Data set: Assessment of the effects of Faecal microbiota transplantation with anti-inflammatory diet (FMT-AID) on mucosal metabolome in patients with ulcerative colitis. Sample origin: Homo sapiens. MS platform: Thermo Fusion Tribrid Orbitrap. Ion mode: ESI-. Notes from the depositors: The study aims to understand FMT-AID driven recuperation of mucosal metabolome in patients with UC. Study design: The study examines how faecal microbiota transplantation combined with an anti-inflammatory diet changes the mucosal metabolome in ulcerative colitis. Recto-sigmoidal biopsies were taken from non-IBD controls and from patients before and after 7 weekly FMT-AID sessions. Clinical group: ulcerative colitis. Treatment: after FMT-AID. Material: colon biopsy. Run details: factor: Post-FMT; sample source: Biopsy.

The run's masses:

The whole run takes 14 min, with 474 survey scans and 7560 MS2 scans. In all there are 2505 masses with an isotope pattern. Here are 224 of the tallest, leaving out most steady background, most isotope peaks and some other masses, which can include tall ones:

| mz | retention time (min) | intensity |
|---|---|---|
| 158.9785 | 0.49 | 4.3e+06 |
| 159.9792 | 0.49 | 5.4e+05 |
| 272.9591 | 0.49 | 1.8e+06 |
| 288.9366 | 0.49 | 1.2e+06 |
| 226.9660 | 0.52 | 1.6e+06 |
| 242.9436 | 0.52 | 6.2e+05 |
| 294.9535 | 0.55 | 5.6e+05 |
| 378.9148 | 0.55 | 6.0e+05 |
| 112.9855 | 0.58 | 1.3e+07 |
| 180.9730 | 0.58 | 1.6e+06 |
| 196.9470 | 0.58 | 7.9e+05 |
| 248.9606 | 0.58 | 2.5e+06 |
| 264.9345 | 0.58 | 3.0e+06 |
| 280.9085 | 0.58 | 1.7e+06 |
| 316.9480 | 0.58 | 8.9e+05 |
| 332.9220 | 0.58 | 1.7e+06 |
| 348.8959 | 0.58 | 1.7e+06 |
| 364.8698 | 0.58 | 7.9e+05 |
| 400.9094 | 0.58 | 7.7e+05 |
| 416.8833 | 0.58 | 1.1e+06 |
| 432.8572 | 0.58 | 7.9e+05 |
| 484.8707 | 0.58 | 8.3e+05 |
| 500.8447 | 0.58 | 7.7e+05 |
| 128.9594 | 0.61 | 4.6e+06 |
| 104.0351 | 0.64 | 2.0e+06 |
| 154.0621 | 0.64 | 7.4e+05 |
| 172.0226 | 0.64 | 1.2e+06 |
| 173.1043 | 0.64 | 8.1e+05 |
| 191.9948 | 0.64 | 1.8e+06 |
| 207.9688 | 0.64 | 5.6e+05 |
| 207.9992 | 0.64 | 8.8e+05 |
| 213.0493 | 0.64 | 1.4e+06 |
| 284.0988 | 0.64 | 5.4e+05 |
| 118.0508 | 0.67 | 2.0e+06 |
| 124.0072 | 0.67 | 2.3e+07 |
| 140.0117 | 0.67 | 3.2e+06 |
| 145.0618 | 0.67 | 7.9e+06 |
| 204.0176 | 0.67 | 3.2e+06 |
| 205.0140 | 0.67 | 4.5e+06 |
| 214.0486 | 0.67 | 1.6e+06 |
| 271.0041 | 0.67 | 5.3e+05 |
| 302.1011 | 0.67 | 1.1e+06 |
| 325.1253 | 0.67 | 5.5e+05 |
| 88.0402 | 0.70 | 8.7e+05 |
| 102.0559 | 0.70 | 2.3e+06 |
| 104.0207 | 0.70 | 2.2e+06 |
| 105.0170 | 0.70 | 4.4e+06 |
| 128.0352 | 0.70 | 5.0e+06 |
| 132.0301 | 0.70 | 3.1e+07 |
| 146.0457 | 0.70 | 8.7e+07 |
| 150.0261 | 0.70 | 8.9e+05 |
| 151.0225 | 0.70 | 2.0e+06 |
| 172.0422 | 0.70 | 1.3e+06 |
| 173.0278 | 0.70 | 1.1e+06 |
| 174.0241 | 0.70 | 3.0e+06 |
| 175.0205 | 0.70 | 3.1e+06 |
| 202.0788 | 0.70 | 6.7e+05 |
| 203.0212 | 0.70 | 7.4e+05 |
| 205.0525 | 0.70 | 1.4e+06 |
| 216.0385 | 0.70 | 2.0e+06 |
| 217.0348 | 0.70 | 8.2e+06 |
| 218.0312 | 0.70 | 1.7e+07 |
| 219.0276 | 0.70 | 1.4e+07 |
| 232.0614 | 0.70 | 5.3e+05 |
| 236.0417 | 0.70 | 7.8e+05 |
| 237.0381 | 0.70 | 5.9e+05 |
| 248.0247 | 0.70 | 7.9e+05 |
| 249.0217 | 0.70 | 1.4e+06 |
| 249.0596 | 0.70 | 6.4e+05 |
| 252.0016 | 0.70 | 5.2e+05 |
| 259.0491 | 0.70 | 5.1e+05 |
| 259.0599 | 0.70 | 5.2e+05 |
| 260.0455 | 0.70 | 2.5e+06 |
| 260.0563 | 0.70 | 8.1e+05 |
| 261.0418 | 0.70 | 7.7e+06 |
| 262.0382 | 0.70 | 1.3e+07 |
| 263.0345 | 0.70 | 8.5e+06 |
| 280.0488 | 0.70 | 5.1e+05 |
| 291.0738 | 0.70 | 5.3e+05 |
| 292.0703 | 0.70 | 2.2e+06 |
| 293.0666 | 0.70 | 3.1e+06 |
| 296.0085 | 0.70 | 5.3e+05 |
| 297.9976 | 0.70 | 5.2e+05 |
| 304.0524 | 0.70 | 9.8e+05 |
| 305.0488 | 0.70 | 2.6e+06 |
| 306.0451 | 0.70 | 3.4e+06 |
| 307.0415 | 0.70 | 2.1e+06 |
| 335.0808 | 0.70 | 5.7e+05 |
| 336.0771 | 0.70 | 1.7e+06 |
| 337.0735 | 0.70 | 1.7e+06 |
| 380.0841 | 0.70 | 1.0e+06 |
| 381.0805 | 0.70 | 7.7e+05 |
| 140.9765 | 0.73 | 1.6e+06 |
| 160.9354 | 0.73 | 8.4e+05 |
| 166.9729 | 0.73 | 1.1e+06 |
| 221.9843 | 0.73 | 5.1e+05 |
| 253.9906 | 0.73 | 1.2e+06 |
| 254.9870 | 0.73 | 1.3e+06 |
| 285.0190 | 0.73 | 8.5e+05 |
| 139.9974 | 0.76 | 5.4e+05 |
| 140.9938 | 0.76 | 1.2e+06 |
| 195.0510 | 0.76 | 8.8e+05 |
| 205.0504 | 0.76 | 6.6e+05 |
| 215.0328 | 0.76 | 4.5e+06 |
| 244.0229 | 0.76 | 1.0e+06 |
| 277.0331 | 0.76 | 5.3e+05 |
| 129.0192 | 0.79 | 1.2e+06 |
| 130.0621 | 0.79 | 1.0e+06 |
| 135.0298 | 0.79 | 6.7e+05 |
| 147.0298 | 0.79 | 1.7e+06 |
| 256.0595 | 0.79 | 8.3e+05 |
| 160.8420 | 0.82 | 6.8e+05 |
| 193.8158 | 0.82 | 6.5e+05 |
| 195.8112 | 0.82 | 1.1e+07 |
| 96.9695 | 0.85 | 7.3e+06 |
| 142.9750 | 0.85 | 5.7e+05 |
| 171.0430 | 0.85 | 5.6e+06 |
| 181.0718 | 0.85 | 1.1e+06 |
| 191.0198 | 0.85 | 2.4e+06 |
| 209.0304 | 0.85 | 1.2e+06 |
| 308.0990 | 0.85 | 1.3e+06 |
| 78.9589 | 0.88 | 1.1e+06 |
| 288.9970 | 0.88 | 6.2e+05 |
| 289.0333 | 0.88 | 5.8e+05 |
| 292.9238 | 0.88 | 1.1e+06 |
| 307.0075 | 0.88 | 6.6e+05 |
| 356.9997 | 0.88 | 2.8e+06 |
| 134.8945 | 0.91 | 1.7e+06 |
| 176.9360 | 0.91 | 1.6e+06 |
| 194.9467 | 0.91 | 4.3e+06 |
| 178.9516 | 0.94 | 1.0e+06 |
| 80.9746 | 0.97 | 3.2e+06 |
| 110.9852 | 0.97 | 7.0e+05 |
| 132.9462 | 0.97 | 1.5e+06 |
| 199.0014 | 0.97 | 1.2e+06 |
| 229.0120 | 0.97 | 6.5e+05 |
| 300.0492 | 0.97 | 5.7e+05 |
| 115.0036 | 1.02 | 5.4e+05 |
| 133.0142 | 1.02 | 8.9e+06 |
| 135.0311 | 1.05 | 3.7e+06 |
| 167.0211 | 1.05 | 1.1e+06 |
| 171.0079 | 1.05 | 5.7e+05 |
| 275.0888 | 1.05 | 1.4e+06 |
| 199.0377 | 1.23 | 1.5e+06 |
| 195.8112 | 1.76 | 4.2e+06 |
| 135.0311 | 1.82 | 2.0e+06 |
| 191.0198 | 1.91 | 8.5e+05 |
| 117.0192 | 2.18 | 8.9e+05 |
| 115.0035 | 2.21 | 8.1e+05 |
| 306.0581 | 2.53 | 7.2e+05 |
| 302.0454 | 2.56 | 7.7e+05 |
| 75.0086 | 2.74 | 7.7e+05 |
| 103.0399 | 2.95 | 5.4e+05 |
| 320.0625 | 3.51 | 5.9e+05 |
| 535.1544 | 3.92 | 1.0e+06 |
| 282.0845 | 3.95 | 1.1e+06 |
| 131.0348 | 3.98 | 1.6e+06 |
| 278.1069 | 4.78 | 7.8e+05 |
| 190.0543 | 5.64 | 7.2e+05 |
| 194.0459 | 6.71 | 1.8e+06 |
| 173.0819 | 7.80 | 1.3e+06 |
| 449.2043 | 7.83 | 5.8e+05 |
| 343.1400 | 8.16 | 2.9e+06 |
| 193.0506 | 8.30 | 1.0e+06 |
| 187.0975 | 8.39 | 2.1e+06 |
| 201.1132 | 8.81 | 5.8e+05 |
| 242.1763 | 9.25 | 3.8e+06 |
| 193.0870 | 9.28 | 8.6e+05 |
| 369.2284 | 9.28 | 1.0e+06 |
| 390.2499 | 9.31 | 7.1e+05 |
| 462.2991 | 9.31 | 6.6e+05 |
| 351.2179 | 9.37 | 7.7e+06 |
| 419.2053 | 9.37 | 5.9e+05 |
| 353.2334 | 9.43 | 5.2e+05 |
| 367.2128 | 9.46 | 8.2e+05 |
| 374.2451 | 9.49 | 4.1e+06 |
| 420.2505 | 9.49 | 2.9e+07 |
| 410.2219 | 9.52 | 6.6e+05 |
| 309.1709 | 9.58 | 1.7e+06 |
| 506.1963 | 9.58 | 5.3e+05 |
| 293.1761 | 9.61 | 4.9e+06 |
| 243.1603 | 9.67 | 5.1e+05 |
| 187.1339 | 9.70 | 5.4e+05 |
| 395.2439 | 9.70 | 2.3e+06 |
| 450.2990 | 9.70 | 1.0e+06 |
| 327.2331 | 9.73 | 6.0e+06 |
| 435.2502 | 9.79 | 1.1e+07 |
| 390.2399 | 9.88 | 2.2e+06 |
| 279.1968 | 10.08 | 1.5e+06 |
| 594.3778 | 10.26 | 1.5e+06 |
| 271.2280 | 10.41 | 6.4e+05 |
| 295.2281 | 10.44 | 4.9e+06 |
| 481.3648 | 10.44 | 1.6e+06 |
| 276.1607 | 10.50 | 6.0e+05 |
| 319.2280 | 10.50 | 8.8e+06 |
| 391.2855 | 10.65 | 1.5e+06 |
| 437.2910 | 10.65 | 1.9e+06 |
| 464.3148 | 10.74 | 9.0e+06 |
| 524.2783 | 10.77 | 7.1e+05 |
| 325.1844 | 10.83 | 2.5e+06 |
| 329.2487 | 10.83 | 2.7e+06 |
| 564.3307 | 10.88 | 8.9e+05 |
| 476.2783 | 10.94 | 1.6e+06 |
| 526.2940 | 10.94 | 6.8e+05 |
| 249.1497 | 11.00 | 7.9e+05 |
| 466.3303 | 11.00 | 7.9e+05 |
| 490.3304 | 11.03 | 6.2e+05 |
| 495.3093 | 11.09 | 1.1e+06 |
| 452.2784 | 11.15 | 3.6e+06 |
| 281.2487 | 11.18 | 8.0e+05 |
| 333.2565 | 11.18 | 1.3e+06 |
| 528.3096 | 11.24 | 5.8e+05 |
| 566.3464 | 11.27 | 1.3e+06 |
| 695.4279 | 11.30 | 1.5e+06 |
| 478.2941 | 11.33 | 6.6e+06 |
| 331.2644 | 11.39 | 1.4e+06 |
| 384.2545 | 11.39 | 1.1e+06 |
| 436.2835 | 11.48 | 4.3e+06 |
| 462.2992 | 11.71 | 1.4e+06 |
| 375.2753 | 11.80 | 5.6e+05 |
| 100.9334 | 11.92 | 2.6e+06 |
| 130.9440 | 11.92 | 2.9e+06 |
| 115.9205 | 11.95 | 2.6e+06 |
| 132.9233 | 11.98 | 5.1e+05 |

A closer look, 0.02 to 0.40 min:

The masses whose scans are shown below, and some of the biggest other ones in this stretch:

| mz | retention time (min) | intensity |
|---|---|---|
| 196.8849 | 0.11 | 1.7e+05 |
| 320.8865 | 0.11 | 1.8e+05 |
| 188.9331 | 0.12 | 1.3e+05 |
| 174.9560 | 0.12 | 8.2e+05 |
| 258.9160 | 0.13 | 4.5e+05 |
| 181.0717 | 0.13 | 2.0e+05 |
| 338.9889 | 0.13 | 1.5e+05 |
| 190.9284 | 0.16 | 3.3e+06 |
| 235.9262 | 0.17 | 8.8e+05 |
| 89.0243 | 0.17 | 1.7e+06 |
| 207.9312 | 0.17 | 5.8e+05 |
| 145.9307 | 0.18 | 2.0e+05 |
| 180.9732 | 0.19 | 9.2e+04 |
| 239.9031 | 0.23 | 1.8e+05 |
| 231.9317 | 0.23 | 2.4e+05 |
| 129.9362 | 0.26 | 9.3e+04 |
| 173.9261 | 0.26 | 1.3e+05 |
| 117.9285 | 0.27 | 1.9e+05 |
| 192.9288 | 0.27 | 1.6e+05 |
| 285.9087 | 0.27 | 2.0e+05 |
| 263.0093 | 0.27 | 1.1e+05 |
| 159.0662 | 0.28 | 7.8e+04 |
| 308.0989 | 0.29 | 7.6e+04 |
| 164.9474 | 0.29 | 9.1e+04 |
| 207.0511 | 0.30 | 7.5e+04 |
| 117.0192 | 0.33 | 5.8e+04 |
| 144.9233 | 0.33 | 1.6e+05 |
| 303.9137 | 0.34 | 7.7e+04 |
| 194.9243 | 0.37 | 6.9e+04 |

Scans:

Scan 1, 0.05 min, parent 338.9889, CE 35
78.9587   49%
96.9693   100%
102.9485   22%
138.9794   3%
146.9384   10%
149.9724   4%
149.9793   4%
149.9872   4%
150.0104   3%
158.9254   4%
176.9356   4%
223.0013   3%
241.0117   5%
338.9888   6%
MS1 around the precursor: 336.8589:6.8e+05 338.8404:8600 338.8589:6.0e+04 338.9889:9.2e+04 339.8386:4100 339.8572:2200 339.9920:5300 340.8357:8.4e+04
Tentative composition C6H13O12P2-. A better scan would help confirm this. (p = 0.69).
Possible structures for C6H14O12P2 [M-H]- (probability):
- Fosfructose, O=P(O)(O)OCC1OC(O)(COP(=O)(O)O)C(O)C1O: 9%
- Fructose 2,6-bisphosphate, O=P(O)(O)OCC1OC(CO)(OP(=O)(O)O)C(O)C1O: 6%
- 1,6-di-O-phosphono-fructose, O=C(COP(=O)(O)O)C(O)C(O)C(O)COP(=O)(O)O: 5%
- other: 80%
Assigned peaks:
- 78.9587 O3P-
- 96.9693 H2O4P-
- 241.0117 C6H10O8P-
- 338.9888 C6H13O12P2- precursor

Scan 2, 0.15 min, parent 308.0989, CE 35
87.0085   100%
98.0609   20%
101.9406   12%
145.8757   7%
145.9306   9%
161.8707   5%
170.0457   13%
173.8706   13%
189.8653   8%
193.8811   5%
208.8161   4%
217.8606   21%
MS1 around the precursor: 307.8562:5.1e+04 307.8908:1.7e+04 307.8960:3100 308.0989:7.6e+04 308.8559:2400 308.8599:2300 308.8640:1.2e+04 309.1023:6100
Tentatively N-acetylneuraminate, CC(=O)NC1C(O)CC(O)(C(=O)O)OC1C(O)C(O)CO (C11H19NO9, [M-H]-). (p = 0.58). Class: Organooxygen compounds.
Possible structures for C11H19NO9 [M-H]- (probability):
- N-acetylneuraminate, CC(=O)NC1C(O)CC(O)(C(=O)O)OC1C(O)C(O)CO: 58%
- Aceneuramic acid, CC(=O)NC(C(O)CC(=O)C(=O)O)C(O)C(O)C(O)CO: 10%
- other: 32%
Assigned peaks:
- 87.0085 C3H3O3-
- 98.0609 C5H8NO-
- 170.0457 C7H8NO4-

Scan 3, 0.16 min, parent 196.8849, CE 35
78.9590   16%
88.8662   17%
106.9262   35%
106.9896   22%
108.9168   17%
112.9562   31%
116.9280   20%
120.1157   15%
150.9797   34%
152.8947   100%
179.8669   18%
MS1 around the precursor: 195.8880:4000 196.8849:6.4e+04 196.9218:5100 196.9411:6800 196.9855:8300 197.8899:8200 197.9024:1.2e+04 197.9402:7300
Reads as inorganic or metal-containing ion. (p = 0.80)

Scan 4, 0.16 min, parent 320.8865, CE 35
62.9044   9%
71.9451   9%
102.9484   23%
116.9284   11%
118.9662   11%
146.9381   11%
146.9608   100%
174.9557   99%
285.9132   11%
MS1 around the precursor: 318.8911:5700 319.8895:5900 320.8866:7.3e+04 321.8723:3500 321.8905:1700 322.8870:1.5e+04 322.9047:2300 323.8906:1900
Reads as inorganic or metal-containing ion. (p = 0.80)

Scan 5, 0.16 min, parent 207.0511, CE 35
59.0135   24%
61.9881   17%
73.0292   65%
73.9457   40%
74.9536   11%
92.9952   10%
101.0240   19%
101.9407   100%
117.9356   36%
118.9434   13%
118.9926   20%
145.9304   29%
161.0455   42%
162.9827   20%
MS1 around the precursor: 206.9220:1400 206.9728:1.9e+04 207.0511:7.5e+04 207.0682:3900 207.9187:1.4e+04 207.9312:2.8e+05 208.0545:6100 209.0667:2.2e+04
Ion formula C7H11O7-; adduct and structure open. Some main peaks are unassigned, so the spectrum may be mixed.

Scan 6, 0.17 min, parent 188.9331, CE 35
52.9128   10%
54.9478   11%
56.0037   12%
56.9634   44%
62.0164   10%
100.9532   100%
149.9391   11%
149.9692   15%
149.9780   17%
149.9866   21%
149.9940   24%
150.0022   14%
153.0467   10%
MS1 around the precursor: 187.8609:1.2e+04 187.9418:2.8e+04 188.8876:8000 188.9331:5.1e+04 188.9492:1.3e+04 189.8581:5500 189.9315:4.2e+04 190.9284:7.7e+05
Reads as inorganic or metal-containing ion. (p = 0.80)

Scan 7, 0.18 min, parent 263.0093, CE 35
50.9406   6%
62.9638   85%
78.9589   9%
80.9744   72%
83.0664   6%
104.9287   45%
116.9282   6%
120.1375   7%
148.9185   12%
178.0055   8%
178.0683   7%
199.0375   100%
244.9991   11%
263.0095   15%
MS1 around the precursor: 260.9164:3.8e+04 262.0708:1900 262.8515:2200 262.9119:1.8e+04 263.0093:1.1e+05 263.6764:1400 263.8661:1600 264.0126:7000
Tentative composition C5H13O8P2-.

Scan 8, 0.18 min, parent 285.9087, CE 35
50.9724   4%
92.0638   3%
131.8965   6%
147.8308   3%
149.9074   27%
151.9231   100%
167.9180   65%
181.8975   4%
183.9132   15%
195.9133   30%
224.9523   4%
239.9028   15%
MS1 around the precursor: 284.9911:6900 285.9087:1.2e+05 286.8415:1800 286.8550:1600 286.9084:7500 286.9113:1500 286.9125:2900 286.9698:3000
Reads as inorganic or metal-containing ion. (p = 0.80)

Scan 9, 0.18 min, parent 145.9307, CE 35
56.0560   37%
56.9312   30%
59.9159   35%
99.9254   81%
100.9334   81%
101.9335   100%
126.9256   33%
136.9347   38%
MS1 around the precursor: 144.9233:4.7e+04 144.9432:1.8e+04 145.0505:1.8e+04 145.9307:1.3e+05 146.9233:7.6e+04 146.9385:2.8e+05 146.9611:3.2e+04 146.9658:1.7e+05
Reads as inorganic or metal-containing ion. (p = 0.65)

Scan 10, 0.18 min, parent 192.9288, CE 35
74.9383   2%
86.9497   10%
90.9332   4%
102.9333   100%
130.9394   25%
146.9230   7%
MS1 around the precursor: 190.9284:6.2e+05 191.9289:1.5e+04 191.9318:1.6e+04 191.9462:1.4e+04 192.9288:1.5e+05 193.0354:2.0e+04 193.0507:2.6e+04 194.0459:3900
Reads as inorganic or metal-containing ion. (p = 0.80)

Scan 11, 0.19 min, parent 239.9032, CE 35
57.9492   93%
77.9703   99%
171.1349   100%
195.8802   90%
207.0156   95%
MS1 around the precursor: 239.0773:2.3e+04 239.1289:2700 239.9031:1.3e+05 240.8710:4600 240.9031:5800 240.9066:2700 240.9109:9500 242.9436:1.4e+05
Reads as inorganic or metal-containing ion. A better scan would help confirm this. (p = 0.78)

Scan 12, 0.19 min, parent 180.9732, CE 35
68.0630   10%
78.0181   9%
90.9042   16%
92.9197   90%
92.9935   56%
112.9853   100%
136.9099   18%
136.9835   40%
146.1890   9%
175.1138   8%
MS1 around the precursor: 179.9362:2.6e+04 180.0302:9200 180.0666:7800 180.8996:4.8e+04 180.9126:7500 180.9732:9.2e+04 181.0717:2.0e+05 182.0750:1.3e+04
Tentative composition C3HF3NaO4-. This ion alone may not settle the call. (p = 0.87) The spectrum may be mixed.
Assigned peaks:
- 112.9853 C2F3O2-
- 136.9835 C2HF3NaO2-

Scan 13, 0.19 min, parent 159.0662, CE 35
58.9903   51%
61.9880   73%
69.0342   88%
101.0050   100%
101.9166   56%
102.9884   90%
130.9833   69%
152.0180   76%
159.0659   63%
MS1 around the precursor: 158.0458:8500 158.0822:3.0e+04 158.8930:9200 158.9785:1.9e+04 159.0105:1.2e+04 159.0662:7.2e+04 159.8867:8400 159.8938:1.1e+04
Tentative composition C7H11O4-. A better scan would help confirm this. Some main peaks are unassigned, so the spectrum may be mixed.

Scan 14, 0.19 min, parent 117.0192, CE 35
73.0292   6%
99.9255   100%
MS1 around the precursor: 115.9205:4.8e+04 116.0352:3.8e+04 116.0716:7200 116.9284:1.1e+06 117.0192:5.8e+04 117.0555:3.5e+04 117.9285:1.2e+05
Ion formula C4H5O4-; adduct and structure open. A better scan would help confirm this. Some main peaks are unassigned, so the spectrum may be mixed. The spectrum may be mixed.

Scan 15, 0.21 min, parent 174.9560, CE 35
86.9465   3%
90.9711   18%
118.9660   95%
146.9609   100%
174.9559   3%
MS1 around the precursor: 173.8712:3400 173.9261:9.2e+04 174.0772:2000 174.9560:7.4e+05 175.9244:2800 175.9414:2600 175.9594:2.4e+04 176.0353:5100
Reads as calcium adduct ion (CaC3H3O6-). (p = 0.89)

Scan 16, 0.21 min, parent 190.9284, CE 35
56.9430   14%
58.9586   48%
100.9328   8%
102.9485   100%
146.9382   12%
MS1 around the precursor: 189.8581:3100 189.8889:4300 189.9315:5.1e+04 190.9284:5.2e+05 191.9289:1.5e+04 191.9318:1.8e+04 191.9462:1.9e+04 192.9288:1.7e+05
Reads as inorganic or metal-containing ion. (p = 0.80)

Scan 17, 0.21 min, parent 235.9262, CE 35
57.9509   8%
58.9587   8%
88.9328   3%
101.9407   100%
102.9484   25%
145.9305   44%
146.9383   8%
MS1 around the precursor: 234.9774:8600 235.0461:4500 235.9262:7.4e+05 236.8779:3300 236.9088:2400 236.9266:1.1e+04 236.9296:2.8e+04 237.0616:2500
Reads as inorganic or metal-containing ion. (p = 0.80)

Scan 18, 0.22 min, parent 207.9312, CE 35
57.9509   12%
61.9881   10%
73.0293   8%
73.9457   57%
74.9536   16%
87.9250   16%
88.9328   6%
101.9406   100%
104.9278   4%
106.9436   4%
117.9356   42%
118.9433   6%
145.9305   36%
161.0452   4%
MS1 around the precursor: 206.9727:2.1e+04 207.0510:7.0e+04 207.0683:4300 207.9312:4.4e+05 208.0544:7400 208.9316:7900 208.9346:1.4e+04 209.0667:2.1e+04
Reads as inorganic or metal-containing ion. (p = 0.80)

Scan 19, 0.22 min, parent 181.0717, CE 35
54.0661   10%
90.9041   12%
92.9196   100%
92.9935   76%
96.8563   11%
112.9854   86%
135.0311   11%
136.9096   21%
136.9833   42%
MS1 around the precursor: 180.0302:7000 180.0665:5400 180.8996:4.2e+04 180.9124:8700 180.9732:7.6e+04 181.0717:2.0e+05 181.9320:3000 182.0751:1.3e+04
Tentative composition C6H13O6-. A better scan would help confirm this. Some main peaks are unassigned, so the spectrum may be mixed.

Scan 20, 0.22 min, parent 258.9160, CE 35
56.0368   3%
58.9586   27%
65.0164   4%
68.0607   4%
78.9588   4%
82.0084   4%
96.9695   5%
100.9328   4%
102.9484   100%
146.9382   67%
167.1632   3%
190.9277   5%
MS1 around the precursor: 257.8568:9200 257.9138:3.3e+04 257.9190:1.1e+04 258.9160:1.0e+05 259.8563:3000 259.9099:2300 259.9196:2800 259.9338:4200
Reads as inorganic or metal-containing ion. (p = 0.80)

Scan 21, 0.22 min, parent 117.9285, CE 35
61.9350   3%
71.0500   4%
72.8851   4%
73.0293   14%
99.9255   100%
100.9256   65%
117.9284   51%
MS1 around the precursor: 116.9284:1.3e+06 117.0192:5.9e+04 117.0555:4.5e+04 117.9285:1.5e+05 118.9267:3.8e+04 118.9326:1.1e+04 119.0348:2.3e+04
Reads as inorganic or metal-containing ion. (p = 0.80)

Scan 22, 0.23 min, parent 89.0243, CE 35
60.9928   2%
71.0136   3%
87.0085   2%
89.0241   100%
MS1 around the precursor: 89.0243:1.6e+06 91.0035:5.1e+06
[M-H]- of C3H6O3, probably Lactic acid, CC(O)C(=O)O. (p = 0.87).
Possible structures for C3H6O3 [M-H]- (probability):
- Lactic acid, CC(O)C(=O)O: 87%
- Dihydroxyacetone, O=C(CO)CO: 6%
- other: 7%
Assigned peaks:
- 60.9928 CHO3-
- 71.0136 C3H3O2-
- 89.0241 C3H5O3- precursor

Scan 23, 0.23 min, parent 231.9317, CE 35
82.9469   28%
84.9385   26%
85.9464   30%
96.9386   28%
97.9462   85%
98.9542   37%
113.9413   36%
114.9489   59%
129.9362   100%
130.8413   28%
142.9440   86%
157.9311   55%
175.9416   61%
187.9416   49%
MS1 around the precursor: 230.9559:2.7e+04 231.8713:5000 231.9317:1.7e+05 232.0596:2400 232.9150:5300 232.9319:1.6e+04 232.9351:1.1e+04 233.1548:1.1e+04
Reads as inorganic or metal-containing ion. (p = 0.80)

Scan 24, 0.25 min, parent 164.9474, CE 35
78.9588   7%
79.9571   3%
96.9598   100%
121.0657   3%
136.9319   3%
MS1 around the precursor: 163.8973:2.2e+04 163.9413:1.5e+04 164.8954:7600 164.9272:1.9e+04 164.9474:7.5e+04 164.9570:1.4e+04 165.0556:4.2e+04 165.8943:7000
Reads as inorganic or metal-containing ion. (p = 0.80) The spectrum may be mixed.

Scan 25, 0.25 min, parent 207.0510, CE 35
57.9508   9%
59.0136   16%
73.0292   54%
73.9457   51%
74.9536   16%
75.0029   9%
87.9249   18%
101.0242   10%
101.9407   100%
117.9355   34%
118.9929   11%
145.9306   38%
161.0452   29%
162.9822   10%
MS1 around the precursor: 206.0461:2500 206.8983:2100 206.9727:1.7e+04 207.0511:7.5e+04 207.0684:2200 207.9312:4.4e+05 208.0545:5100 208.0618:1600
Ion formula C7H11O7-; adduct and structure open. Some main peaks are unassigned, so the spectrum may be mixed.

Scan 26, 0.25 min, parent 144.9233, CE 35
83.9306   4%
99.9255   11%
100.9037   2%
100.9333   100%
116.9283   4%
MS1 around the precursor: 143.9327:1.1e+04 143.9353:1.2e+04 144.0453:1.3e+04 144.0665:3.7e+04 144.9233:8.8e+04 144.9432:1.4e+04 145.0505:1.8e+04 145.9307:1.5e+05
Reads as inorganic or metal-containing ion. (p = 0.80)

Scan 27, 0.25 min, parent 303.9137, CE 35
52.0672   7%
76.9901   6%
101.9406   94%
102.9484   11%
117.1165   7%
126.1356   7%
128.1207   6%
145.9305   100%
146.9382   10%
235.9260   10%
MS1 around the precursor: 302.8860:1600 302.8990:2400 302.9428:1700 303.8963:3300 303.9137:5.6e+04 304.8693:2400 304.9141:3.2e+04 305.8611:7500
Reads as inorganic or metal-containing ion. (p = 0.80)

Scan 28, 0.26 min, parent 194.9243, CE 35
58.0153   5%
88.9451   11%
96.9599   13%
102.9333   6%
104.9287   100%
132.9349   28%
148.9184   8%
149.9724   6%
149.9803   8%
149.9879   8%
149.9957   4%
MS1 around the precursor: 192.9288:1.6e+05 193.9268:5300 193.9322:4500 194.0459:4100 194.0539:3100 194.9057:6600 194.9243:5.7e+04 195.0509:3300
Reads as inorganic or metal-containing ion. (p = 0.80)

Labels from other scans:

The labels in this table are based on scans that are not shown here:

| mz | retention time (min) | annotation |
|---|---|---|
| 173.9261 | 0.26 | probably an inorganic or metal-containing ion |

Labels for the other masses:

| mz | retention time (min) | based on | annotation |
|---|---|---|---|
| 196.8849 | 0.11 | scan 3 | probably an inorganic or metal-containing ion |
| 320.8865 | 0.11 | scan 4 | probably an inorganic or metal-containing ion |
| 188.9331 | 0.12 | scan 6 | probably an inorganic or metal-containing ion |
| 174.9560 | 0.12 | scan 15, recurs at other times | probably a calcium adduct ion (perhaps background, or a peak's tail) |
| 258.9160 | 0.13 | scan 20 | probably an inorganic or metal-containing ion |
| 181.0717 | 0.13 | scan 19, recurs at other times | tentatively C6H13O6- (the spectrum may be mixed) (perhaps background, or a peak's tail) |
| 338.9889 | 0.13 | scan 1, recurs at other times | tentatively C6H13O12P2- (perhaps background, or a peak's tail) |
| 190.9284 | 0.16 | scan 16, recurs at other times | probably an inorganic or metal-containing ion (perhaps background, or a peak's tail) |
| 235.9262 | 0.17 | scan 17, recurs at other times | probably an inorganic or metal-containing ion (perhaps background, or a peak's tail) |
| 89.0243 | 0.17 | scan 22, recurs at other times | likely Lactic acid, C3H6O3 [M-H]- (perhaps background, or a peak's tail) |
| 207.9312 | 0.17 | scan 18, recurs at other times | probably an inorganic or metal-containing ion (perhaps background, or a peak's tail) |
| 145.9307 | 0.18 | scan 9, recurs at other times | probably an inorganic or metal-containing ion (perhaps background, or a peak's tail) |
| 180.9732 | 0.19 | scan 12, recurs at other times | tentatively C3HF3NaO4- (the spectrum may be mixed) (perhaps background, or a peak's tail) |
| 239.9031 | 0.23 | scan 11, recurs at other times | probably an inorganic or metal-containing ion (perhaps background, or a peak's tail) |
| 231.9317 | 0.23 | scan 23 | probably an inorganic or metal-containing ion |
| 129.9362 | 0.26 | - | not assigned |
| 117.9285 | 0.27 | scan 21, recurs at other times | probably an inorganic or metal-containing ion (perhaps background, or a peak's tail) |
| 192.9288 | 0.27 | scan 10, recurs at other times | probably an inorganic or metal-containing ion (perhaps background, or a peak's tail) |
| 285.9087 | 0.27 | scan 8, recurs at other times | probably an inorganic or metal-containing ion (perhaps background, or a peak's tail) |
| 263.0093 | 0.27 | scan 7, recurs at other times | tentatively C5H13O8P2- (perhaps background, or a peak's tail) |
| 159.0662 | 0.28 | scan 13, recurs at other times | tentatively C7H11O4- (the spectrum may be mixed) (perhaps background, or a peak's tail) |
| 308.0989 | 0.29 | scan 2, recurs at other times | tentatively N-acetylneuraminate, C11H19NO9 [M-H]- (perhaps background, or a peak's tail) |
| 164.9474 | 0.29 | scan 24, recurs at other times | probably an inorganic or metal-containing ion (perhaps background, or a peak's tail) |
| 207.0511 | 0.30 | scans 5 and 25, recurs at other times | probably C7H11O7- (the spectrum may be mixed) (perhaps background, or a peak's tail) |
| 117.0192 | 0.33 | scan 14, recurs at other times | probably C4H5O4- (the spectrum may be mixed) (perhaps background, or a peak's tail) |
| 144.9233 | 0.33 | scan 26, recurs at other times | probably an inorganic or metal-containing ion (perhaps background, or a peak's tail) |
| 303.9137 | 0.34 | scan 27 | probably an inorganic or metal-containing ion |
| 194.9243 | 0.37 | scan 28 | probably an inorganic or metal-containing ion |